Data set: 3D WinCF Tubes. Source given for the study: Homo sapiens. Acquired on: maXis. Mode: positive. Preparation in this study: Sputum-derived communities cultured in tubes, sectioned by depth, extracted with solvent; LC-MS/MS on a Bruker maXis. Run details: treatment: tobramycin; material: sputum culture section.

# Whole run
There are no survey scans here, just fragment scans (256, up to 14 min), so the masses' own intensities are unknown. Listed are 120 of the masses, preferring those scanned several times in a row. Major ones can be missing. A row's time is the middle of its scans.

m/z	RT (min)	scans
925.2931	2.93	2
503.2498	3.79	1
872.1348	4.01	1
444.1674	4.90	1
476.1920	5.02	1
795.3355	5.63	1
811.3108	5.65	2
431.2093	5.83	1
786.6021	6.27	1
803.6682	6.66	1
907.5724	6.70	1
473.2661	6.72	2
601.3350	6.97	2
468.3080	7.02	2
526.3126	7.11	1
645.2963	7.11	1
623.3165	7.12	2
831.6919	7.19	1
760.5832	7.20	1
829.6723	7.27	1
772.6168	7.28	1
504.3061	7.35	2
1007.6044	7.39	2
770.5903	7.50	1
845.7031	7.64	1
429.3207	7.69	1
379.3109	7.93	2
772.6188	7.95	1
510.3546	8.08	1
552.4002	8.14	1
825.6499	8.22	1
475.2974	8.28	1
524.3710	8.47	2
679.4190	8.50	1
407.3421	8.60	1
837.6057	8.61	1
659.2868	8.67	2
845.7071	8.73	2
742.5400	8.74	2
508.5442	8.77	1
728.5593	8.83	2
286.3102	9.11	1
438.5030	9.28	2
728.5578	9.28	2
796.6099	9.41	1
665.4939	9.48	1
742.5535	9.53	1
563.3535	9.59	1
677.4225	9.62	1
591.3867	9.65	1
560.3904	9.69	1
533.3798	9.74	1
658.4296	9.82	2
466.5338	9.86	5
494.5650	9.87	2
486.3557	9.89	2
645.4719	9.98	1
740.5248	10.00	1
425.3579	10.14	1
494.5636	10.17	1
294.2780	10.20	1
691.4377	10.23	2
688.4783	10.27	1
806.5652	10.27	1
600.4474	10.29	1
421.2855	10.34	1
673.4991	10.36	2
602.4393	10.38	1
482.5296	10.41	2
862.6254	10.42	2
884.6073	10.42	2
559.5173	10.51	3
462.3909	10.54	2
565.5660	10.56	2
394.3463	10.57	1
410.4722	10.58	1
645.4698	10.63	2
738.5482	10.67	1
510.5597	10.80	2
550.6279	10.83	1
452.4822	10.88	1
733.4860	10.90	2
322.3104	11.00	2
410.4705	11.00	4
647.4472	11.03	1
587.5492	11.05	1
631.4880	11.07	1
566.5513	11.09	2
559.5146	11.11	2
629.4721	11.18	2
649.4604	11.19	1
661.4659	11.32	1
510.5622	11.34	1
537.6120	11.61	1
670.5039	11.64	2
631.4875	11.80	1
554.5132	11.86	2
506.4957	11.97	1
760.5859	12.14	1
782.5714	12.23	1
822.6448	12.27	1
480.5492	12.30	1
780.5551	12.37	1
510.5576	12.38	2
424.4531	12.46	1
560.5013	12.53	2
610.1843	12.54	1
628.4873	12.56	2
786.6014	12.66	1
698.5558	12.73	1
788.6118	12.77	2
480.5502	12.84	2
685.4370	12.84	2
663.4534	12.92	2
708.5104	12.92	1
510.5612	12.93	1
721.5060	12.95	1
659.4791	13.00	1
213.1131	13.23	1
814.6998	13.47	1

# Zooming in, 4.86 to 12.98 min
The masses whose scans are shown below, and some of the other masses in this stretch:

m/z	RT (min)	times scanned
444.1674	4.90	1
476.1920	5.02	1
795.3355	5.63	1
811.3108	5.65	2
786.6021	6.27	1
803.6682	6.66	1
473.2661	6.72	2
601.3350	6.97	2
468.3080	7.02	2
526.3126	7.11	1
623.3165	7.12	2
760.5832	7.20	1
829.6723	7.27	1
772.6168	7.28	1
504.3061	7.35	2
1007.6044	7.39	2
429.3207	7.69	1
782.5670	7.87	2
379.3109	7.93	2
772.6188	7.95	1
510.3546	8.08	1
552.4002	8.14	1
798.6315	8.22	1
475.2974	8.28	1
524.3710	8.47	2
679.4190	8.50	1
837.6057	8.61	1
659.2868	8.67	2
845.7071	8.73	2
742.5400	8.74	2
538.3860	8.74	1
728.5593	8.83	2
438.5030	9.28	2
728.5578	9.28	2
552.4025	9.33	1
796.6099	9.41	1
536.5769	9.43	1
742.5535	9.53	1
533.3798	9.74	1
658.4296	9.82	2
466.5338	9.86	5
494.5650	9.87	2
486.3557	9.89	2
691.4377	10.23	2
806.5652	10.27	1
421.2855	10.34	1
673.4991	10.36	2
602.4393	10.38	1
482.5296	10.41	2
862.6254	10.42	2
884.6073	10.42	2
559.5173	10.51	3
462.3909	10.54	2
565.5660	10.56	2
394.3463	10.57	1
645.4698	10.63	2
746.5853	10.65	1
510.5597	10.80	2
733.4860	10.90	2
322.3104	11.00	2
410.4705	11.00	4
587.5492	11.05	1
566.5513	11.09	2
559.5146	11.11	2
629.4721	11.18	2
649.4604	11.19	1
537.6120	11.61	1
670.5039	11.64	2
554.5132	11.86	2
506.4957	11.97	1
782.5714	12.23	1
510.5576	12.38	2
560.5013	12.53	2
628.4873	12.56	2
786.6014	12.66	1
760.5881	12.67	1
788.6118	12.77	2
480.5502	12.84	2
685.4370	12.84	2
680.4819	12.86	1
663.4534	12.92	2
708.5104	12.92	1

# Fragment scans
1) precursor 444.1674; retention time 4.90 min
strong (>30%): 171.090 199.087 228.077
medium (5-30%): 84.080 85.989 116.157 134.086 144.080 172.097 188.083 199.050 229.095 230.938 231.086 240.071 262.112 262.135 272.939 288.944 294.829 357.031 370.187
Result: [M+H]+ of C24H21N5O4; a weak lead is BRD-K35234321-001-01-9, CC1C(=O)N2c3ccccc3C3(O)CC4C(=O)NC(C)(c5nc6ccccc6c(=O)n54)N1C23 or something close to it. Confidence 0.58. Class: Diazanaphthalenes.
Structure candidates for C24H21N5O4 [M+H]+, most likely first:
BRD-K35234321-001-01-9, CC1C(=O)N2c3ccccc3C3(O)CC4C(=O)NC(C)(c5nc6ccccc6c(=O)n54)N1C23, p=0.43
Fumiquinazoline, CC1NC2N(C1=O)c1ccccc1C21CC2C(=O)NC(C)(O1)c1nc3ccccc3c(=O)n12, p=0.16
Cottoquinazoline F, CC1NC2N(C1=O)c1ccccc1C21CC2C(=O)N(C)C(O1)c1nc3ccccc3c(=O)n12, p=0.09
none of these, p=0.32
Peak assignments:
84.080 = C5H10N+
144.080 = C10H10N+
171.090 = C11H11N2+
172.097 = C8H14NO3+
199.050 = C11H7N2O2+
199.087 = C12H11N2O+
228.077 = C12H10N3O2+
231.086 = C11H11N4O2+
240.071 = C8H10N5O4+

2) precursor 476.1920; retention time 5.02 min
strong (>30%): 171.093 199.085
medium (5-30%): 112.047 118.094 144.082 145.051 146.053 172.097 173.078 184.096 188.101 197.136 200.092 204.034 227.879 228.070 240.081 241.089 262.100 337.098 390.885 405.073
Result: Tentative composition C25H26N5O5+. This scan alone may not settle the call. Confidence 0.81.
Peak assignments:
144.082 = C10H10N+
145.051 = C7H5N4+
184.096 = C9H14NO3+
188.101 = C7H14N3O3+
199.085 = C12H11N2O+
228.070 = C7H10N5O4+
240.081 = C18H10N+
337.098 = C22H13N2O2+

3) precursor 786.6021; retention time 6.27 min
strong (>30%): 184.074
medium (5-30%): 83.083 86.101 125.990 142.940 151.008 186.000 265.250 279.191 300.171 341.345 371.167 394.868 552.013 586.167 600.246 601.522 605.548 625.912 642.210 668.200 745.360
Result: PC 36:2, C44H84NO8P, [M+H]+; phosphatidylcholine by its class-specific fragments.
Peak assignments:
265.250 = C18H33O+
601.522 = C39H69O4+
605.548 = C39H73O4+

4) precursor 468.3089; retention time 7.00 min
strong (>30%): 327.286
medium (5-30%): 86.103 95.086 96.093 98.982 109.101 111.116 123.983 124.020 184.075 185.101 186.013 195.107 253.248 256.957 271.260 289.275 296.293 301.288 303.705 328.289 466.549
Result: Composition C22H47NO7P+; not identified further. Confidence 0.94. Class: Glycerophospholipids.
Peak assignments:
95.086 = C7H11+
109.101 = C8H13+
111.116 = C8H15+
271.260 = C17H35O2+
296.293 = C19H38NO+
327.286 = C20H39O3+

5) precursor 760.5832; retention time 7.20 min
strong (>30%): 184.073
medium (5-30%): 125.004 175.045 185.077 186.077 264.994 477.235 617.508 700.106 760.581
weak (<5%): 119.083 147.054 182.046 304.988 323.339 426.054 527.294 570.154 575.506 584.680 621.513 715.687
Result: PC 34:1, C42H82NO8P, [M+H]+; phosphatidylcholine by its class-specific fragments.

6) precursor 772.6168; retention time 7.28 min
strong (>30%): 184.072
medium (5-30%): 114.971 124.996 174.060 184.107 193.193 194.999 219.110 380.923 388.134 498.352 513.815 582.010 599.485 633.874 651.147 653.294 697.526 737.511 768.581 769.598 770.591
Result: [M+H]+ of PC O-36:2, C44H86NO7P (rule-based lipid annotation).
Peak assignments:
498.352 = C24H53NO7P+

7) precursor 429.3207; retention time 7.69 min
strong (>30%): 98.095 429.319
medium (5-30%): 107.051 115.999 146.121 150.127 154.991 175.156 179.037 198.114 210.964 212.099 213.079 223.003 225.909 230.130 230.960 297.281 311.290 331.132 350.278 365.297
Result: Low-mass fragments fit 150.127 C10H16N+, 98.095 C6H12N+.

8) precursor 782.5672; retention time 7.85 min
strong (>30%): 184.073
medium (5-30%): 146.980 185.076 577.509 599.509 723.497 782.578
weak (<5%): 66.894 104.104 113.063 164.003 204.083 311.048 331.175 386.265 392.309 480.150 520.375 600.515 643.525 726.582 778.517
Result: Likely formula C44H80NO8P ([M+H]+, ion C44H81NO8P+). Confidence 0.80. Class: Glycerophospholipids.
Peak assignments:
723.497 = C41H72O8P+ (C3H9N lost)

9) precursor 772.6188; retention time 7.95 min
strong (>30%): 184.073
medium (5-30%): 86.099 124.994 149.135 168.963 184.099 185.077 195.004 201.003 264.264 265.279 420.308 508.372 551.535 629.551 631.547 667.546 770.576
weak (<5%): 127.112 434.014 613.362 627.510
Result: Lipid: PC O-36:2 (C44H86NO7P, [M+H]+). Only the total of carbons and double bonds is known.
Peak assignments:
127.112 = C8H15O+
195.004 = C5H8O6P+
420.308 = C25H42NO4+
508.372 = C26H55NO6P+
551.535 = C36H71O3+
627.510 = C37H72O5P+
629.551 = C41H73O4+

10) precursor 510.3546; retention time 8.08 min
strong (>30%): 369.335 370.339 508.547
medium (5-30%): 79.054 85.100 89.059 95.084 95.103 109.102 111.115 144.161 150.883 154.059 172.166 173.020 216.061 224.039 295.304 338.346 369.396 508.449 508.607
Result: Fragments are those of a lysophosphatidylethanolamine. Mass fits LPE 20:0, C25H52NO7P, as [M+H]+. The spectrum gives chain length, not branching or attachment site.
Peak assignments:
79.054 = C6H7+
85.100 = C6H13+
95.084 = C7H11+
111.115 = C8H15+
173.020 = C3H10O6P+
216.061 = C5H15NO6P+
369.335 = C23H45O3+

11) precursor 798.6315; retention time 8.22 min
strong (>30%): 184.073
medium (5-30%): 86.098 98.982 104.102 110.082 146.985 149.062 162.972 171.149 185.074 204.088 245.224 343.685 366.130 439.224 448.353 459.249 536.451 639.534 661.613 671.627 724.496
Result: A weak lead: PC O-38:3, C46H88NO7P, [M+H]+. Confidence 0.58.
Peak assignments:
86.098 = C5H12N+
98.982 = H4O4P+
245.224 = C18H29+
448.353 = C24H51NO4P+
459.249 = C23H40O7P+
639.534 = C35H76O7P+
661.613 = C43H81O4+

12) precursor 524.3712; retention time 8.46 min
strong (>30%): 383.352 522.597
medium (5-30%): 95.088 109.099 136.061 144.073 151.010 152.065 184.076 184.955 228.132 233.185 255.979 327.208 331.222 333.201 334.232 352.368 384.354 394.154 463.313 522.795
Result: Tentative composition C26H55NO7P+.

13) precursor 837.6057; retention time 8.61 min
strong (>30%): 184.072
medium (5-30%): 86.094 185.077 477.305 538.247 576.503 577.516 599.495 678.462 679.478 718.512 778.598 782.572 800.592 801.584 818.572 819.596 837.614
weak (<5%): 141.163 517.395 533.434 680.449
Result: Tentative composition C47H86N2O8P+.
Peak assignments:
141.163 = C10H21+
477.305 = C23H46N2O6P+
679.478 = C38H68N2O6P+
718.512 = C42H73NO6P+
782.572 = C44H81NO8P+ (C3H5N lost)
801.584 = C47H82N2O6P+ (2 H2O lost)
819.596 = C47H84N2O7P+ (H2O lost)
837.614 = C47H86N2O8P+ precursor

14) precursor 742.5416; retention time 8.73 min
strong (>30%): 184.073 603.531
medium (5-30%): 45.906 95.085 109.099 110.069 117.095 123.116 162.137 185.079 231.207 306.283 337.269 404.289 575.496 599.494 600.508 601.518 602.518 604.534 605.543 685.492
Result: Tentative composition C41H77NO8P+. Confidence 0.83. Class: Glycerophospholipids.
Peak assignments:
95.085 = C7H11+
123.116 = C9H15+
404.289 = C21H43NO4P+
600.508 = C35H71NO4P+
601.518 = C39H69O4+
603.531 = C39H71O4+

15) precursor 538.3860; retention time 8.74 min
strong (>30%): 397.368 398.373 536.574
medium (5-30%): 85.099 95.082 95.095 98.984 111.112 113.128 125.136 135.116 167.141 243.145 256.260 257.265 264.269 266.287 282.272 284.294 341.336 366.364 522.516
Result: Lipid: LPE 22:0 (C27H56NO7P, [M+H]+).
Peak assignments:
98.984 = H4O4P+
135.116 = C10H15+
264.269 = C18H34N+
284.294 = C18H38NO+
397.368 = C25H49O3+

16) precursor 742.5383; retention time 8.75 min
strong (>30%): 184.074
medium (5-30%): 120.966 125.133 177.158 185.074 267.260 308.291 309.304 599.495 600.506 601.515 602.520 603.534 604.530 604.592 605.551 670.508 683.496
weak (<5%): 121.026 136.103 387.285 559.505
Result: Composition C41H77NO8P+; not identified further. Confidence 0.95. Class: Glycerophospholipids.
Peak assignments:
125.133 = C9H17+
387.285 = C25H39O3+
559.505 = C37H67O3+
600.506 = C35H71NO4P+
601.515 = C39H69O4+
603.534 = C39H71O4+
604.530 = C38H70NO4+
605.551 = C39H73O4+
683.496 = C39H72O7P+ (C2H5NO lost)

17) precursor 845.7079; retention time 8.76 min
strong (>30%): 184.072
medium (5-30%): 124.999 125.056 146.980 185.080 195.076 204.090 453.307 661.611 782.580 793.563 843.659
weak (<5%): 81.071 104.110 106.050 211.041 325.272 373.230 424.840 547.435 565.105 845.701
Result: Tentative composition C48H98N2O7P+. Confidence 0.75.
Peak assignments:
81.071 = C6H9+
106.050 = C3H8NO3+
125.056 = C2H9N2O4+
185.080 = C9H13O4+
325.272 = C20H37O3+
845.701 = C48H98N2O7P+ precursor

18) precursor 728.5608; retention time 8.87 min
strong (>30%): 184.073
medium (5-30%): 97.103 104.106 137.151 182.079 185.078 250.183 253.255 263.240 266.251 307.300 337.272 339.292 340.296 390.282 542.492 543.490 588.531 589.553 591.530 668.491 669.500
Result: Tentative composition C41H79NO7P+. Confidence 0.58.
Peak assignments:
104.106 = C5H14NO+
307.300 = C21H39O+
337.272 = C21H37O3+
542.492 = C36H64NO2+
588.531 = C38H70NO3+
589.553 = C39H73O3+
591.530 = C38H71O4+

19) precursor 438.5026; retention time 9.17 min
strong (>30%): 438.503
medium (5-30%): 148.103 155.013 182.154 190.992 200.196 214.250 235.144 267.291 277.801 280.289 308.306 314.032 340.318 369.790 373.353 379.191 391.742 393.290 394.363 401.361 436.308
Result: Tentative composition C30H64N+. Some main peaks are unassigned, so the spectrum may be mixed.

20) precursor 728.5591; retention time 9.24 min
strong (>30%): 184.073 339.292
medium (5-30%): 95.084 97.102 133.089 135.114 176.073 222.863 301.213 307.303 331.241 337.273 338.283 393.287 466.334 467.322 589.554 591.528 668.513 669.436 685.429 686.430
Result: A weak lead: PE O-36:3, C41H78NO7P, [M+H]+. This scan alone may not settle the call. Confidence 0.68.
Peak assignments:
95.084 = C7H11+
97.102 = C7H13+
301.213 = C20H29O2+
337.273 = C21H37O3+
589.554 = C39H73O3+

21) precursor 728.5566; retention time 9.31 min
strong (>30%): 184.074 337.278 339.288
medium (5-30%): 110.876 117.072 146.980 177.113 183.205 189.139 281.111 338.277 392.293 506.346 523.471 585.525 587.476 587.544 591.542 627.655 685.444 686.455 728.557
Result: Tentative composition C41H79NO7P+. This scan alone may not settle the call. Confidence 0.72.
Peak assignments:
281.111 = C11H22O6P+
339.288 = C21H39O3+
523.471 = C33H63O4+
585.525 = C39H69O3+
587.476 = C34H68O5P+
591.542 = C35H76O4P+
728.557 = C41H79NO7P+ precursor

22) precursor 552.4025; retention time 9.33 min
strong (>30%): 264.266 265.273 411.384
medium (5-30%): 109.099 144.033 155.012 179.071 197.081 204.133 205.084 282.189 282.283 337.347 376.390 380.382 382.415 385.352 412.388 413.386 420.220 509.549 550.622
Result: Lipid: LPE 23:0 (C28H58NO7P, [M+H]+).
Peak assignments:
179.071 = C10H11O3+
197.081 = C10H13O4+
205.084 = C12H13O3+
264.266 = C18H34N+
337.347 = C23H45O+
376.390 = C26H50N+
411.384 = C26H51O3+

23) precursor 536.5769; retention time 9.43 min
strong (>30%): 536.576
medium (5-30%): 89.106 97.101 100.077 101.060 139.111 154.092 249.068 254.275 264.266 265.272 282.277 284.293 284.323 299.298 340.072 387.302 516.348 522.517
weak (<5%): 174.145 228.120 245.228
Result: Low-mass fragments fit 97.101 C7H13+, 89.106 C4H13N2+. Formula candidates: C36H74NO+, score 0.33.

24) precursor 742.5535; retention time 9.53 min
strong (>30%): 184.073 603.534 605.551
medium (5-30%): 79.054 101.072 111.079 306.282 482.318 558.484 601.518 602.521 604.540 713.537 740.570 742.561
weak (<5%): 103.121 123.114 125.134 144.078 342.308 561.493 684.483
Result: Low-mass fragments fit 101.072 C4H9N2O+, 79.054 C6H7+.

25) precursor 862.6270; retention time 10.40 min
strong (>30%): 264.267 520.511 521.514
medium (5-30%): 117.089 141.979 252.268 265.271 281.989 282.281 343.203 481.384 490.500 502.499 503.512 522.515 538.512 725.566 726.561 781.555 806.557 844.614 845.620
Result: C46H87NO13, [M+H]+: Hex2Cer 18:1;O2/16:0 or an isomer (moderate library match). Compound class: dihexosylceramide.
Peak assignments:
252.268 = C17H34N+
264.267 = C18H34N+
490.500 = C33H64NO+
502.499 = C34H64NO+
520.511 = C34H66NO2+
844.614 = C46H86NO12+ (H2O lost)

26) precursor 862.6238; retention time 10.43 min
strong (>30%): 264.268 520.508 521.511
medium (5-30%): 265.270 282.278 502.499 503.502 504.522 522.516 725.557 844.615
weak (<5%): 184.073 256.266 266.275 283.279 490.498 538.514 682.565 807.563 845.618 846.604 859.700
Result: Hex2Cer 18:1;O2/16:0, C46H87NO13, [M+H]+ (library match). Double-bond positions are not determined. Belongs to dihexosylceramide.
Peak assignments:
264.268 = C18H34N+
282.278 = C18H36NO+
490.498 = C33H64NO+
502.499 = C34H64NO+
520.508 = C34H66NO2+
682.565 = C40H76NO7+
844.615 = C46H86NO12+ (H2O lost)

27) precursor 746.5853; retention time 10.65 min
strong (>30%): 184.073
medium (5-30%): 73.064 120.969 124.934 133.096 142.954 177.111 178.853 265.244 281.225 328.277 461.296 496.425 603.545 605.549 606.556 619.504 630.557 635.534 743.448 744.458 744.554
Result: Low-mass fragments fit 133.096 C5H13N2O2+.

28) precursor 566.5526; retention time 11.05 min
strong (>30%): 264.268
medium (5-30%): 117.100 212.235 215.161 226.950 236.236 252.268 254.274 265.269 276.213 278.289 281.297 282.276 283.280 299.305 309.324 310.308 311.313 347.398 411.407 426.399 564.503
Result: Lipid: Cer 18:1;O2/18:0 (C36H71NO3, [M+H]+).
Peak assignments:
212.235 = C14H30N+
236.236 = C16H30N+
252.268 = C17H34N+
264.268 = C18H34N+
282.276 = C18H36NO+
310.308 = C20H40NO+

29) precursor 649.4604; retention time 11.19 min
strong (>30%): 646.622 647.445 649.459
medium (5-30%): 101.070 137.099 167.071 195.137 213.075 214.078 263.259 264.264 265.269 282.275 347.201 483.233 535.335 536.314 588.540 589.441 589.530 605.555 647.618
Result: Mass differences fit C2H4O2 to 589.441. Low-mass fragments fit 101.070 C4H9N2O+.

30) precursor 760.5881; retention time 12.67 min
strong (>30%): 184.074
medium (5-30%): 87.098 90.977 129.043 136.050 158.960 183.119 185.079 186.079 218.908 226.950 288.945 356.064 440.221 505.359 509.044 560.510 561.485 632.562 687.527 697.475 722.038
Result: Fragments are those of a phosphatidylcholine. Mass fits PC 34:1, C42H82NO8P, as [M+H]+.
Peak assignments:
561.485 = C36H65O4+
632.562 = C40H74NO4+
687.527 = C39H76O7P+ (C3H7NO lost)

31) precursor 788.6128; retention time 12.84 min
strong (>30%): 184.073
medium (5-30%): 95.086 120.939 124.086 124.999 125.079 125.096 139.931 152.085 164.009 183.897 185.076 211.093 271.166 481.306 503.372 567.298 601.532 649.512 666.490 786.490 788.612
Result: Lipid: PC 36:1 (C44H86NO8P, [M+H]+).
Peak assignments:
95.086 = C7H11+
124.999 = C2H6O4P+
125.096 = C8H13O+
164.009 = C4H7NO4P+
601.532 = C36H74O4P+
649.512 = C36H74O7P+
788.612 = C44H87NO8P+ precursor

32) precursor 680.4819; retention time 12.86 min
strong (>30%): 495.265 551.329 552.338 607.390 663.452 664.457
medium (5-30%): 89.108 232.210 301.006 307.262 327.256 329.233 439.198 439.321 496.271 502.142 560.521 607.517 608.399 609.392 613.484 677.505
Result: [M+NH4]+ of C42H63O4P, probably Tris(2,4-di-tert-butylphenyl)phosphate, CC(C)(C)c1ccc(OP(=O)(Oc2ccc(C(C)(C)C)cc2C(C)(C)C)Oc2ccc(C(C)(C)C)cc2C(C)(C)C)c(C(C)(C)C)c1. Confidence 0.79. Class: Organic phosphoric acids and derivatives.
Structure candidates for C42H63O4P [M+NH4]+, most likely first:
Tris(2,4-di-tert-butylphenyl)phosphate, CC(C)(C)c1ccc(OP(=O)(Oc2ccc(C(C)(C)C)cc2C(C)(C)C)Oc2ccc(C(C)(C)C)cc2C(C)(C)C)c(C(C)(C)C)c1, p=0.79
none of these, p=0.21
Peak assignments:
439.198 = C26H32O4P+
495.265 = C30H40O4P+
551.329 = C34H48O4P+
560.521 = C40H66N+
607.390 = C38H56O4P+ (C4H11N lost)
663.452 = C42H64O4P+ (NH3 lost)

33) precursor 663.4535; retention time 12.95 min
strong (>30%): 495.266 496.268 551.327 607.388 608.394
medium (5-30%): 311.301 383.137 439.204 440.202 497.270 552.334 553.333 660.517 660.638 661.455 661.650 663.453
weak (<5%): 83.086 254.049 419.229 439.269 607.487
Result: Comes out with scan 32, and together they fit one molecule, C42H63O4P, as [M+NH4]+ there and [M+H]+ here. Tentative: Tris(2,4-di-tert-butylphenyl)phosphate (C42H63O4P, [M+H]+), CC(C)(C)c1ccc(OP(=O)(Oc2ccc(C(C)(C)C)cc2C(C)(C)C)Oc2ccc(C(C)(C)C)cc2C(C)(C)C)c(C(C)(C)C)c1, or a close isomer. Belongs to Organic acids and derivatives > Organic phosphoric acids and derivatives.
Peak assignments:
383.137 = C22H24O4P+
439.204 = C26H32O4P+
495.266 = C30H40O4P+
551.327 = C34H48O4P+
607.388 = C38H56O4P+ (C4H8 lost)
663.453 = C42H64O4P+ precursor

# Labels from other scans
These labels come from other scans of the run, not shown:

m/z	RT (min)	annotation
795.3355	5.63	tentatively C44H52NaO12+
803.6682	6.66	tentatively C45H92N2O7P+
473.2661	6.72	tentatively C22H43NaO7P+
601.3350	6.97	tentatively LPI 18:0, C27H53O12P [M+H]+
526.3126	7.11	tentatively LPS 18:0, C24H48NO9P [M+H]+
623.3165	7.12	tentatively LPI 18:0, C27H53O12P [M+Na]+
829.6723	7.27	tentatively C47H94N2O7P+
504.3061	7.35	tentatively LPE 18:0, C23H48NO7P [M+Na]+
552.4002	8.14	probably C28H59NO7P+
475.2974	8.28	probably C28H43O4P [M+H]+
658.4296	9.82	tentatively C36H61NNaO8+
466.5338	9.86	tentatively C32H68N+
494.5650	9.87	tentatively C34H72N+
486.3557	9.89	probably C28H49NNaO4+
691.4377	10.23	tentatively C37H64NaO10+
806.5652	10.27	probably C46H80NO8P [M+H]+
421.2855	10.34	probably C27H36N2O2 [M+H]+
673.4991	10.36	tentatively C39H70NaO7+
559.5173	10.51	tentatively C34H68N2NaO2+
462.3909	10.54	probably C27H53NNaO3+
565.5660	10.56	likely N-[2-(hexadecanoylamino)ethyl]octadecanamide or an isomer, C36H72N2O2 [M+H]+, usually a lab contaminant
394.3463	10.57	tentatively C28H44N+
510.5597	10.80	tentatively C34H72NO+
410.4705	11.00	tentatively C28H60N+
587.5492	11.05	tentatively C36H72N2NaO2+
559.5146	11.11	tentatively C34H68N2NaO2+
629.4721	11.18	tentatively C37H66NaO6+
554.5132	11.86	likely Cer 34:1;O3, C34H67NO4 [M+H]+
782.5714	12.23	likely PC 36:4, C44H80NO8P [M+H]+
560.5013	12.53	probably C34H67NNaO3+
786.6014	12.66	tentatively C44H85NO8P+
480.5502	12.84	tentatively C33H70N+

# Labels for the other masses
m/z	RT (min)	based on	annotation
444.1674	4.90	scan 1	tentatively BRD-K35234321-001-01-9 or an isomer, C24H21N5O4 [M+H]+
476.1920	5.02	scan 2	tentatively C25H26N5O5+
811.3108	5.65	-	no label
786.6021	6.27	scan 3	PC 36:2, C44H84NO8P [M+H]+
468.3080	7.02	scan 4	C22H47NO7P+
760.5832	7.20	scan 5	PC 34:1, C42H82NO8P [M+H]+
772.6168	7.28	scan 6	PC O-36:2, C44H86NO7P [M+H]+
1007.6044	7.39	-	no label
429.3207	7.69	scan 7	no label
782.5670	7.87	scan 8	probably C44H80NO8P [M+H]+
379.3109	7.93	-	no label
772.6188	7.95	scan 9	PC O-36:2, C44H86NO7P [M+H]+
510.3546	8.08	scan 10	LPE 20:0, C25H52NO7P [M+H]+
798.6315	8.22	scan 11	tentatively PC O-38:3, C46H88NO7P [M+H]+
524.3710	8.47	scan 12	tentatively C26H55NO7P+
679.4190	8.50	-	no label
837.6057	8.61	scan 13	tentatively C47H86N2O8P+
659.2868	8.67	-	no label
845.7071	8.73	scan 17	tentatively C48H98N2O7P+
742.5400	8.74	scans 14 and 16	tentatively C41H77NO8P+
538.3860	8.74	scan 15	LPE 22:0, C27H56NO7P [M+H]+
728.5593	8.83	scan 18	tentatively C41H79NO7P+
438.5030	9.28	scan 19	tentatively C30H64N+ (the spectrum may be mixed)
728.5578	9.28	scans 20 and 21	tentatively PE O-36:3, C41H78NO7P [M+H]+
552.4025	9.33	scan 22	LPE 23:0, C28H58NO7P [M+H]+
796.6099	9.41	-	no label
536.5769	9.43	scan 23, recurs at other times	no label (perhaps background, or a peak's tail)
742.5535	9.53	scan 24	no label
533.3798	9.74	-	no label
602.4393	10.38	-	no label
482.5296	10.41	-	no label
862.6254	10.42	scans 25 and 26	putatively Hex2Cer 18:1;O2/16:0, C46H87NO13 [M+H]+
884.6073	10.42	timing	probably [M+Na]+ of the molecule that gives 862.6254 (putatively Hex2Cer 18:1;O2/16:0)
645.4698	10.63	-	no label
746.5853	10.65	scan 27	no label
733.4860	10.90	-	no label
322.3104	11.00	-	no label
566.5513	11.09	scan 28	Cer 18:1;O2/18:0, C36H71NO3 [M+H]+
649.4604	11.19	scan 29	no label
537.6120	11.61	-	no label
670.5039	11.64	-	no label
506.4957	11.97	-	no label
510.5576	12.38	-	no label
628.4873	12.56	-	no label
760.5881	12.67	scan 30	PC 34:1, C42H82NO8P [M+H]+
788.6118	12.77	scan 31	PC 36:1, C44H86NO8P [M+H]+
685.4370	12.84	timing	probably [M+Na]+ of the molecule that gives 680.4819 (likely Tris(2,4-di-tert-butylphenyl)phosphate), usually a lab contaminant
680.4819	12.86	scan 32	likely Tris(2,4-di-tert-butylphenyl)phosphate, C42H63O4P [M+NH4]+, usually a lab contaminant
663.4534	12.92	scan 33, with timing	probably [M+H]+ of the molecule that gives 680.4819 (likely Tris(2,4-di-tert-butylphenyl)phosphate), usually a lab contaminant
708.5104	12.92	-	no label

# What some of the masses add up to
- At 10.42 min, 2 masses probably come from one molecule, putatively Hex2Cer 18:1;O2/16:0 (C46H87NO13): 862.6254 [M+H]+ and 884.6073 [M+Na]+.
- At 12.86 min, 3 masses probably come from one molecule, likely Tris(2,4-di-tert-butylphenyl)phosphate (C42H63O4P), usually a lab contaminant: 680.4819 [M+NH4]+, 663.4534 [M+H]+ and 685.4370 [M+Na]+.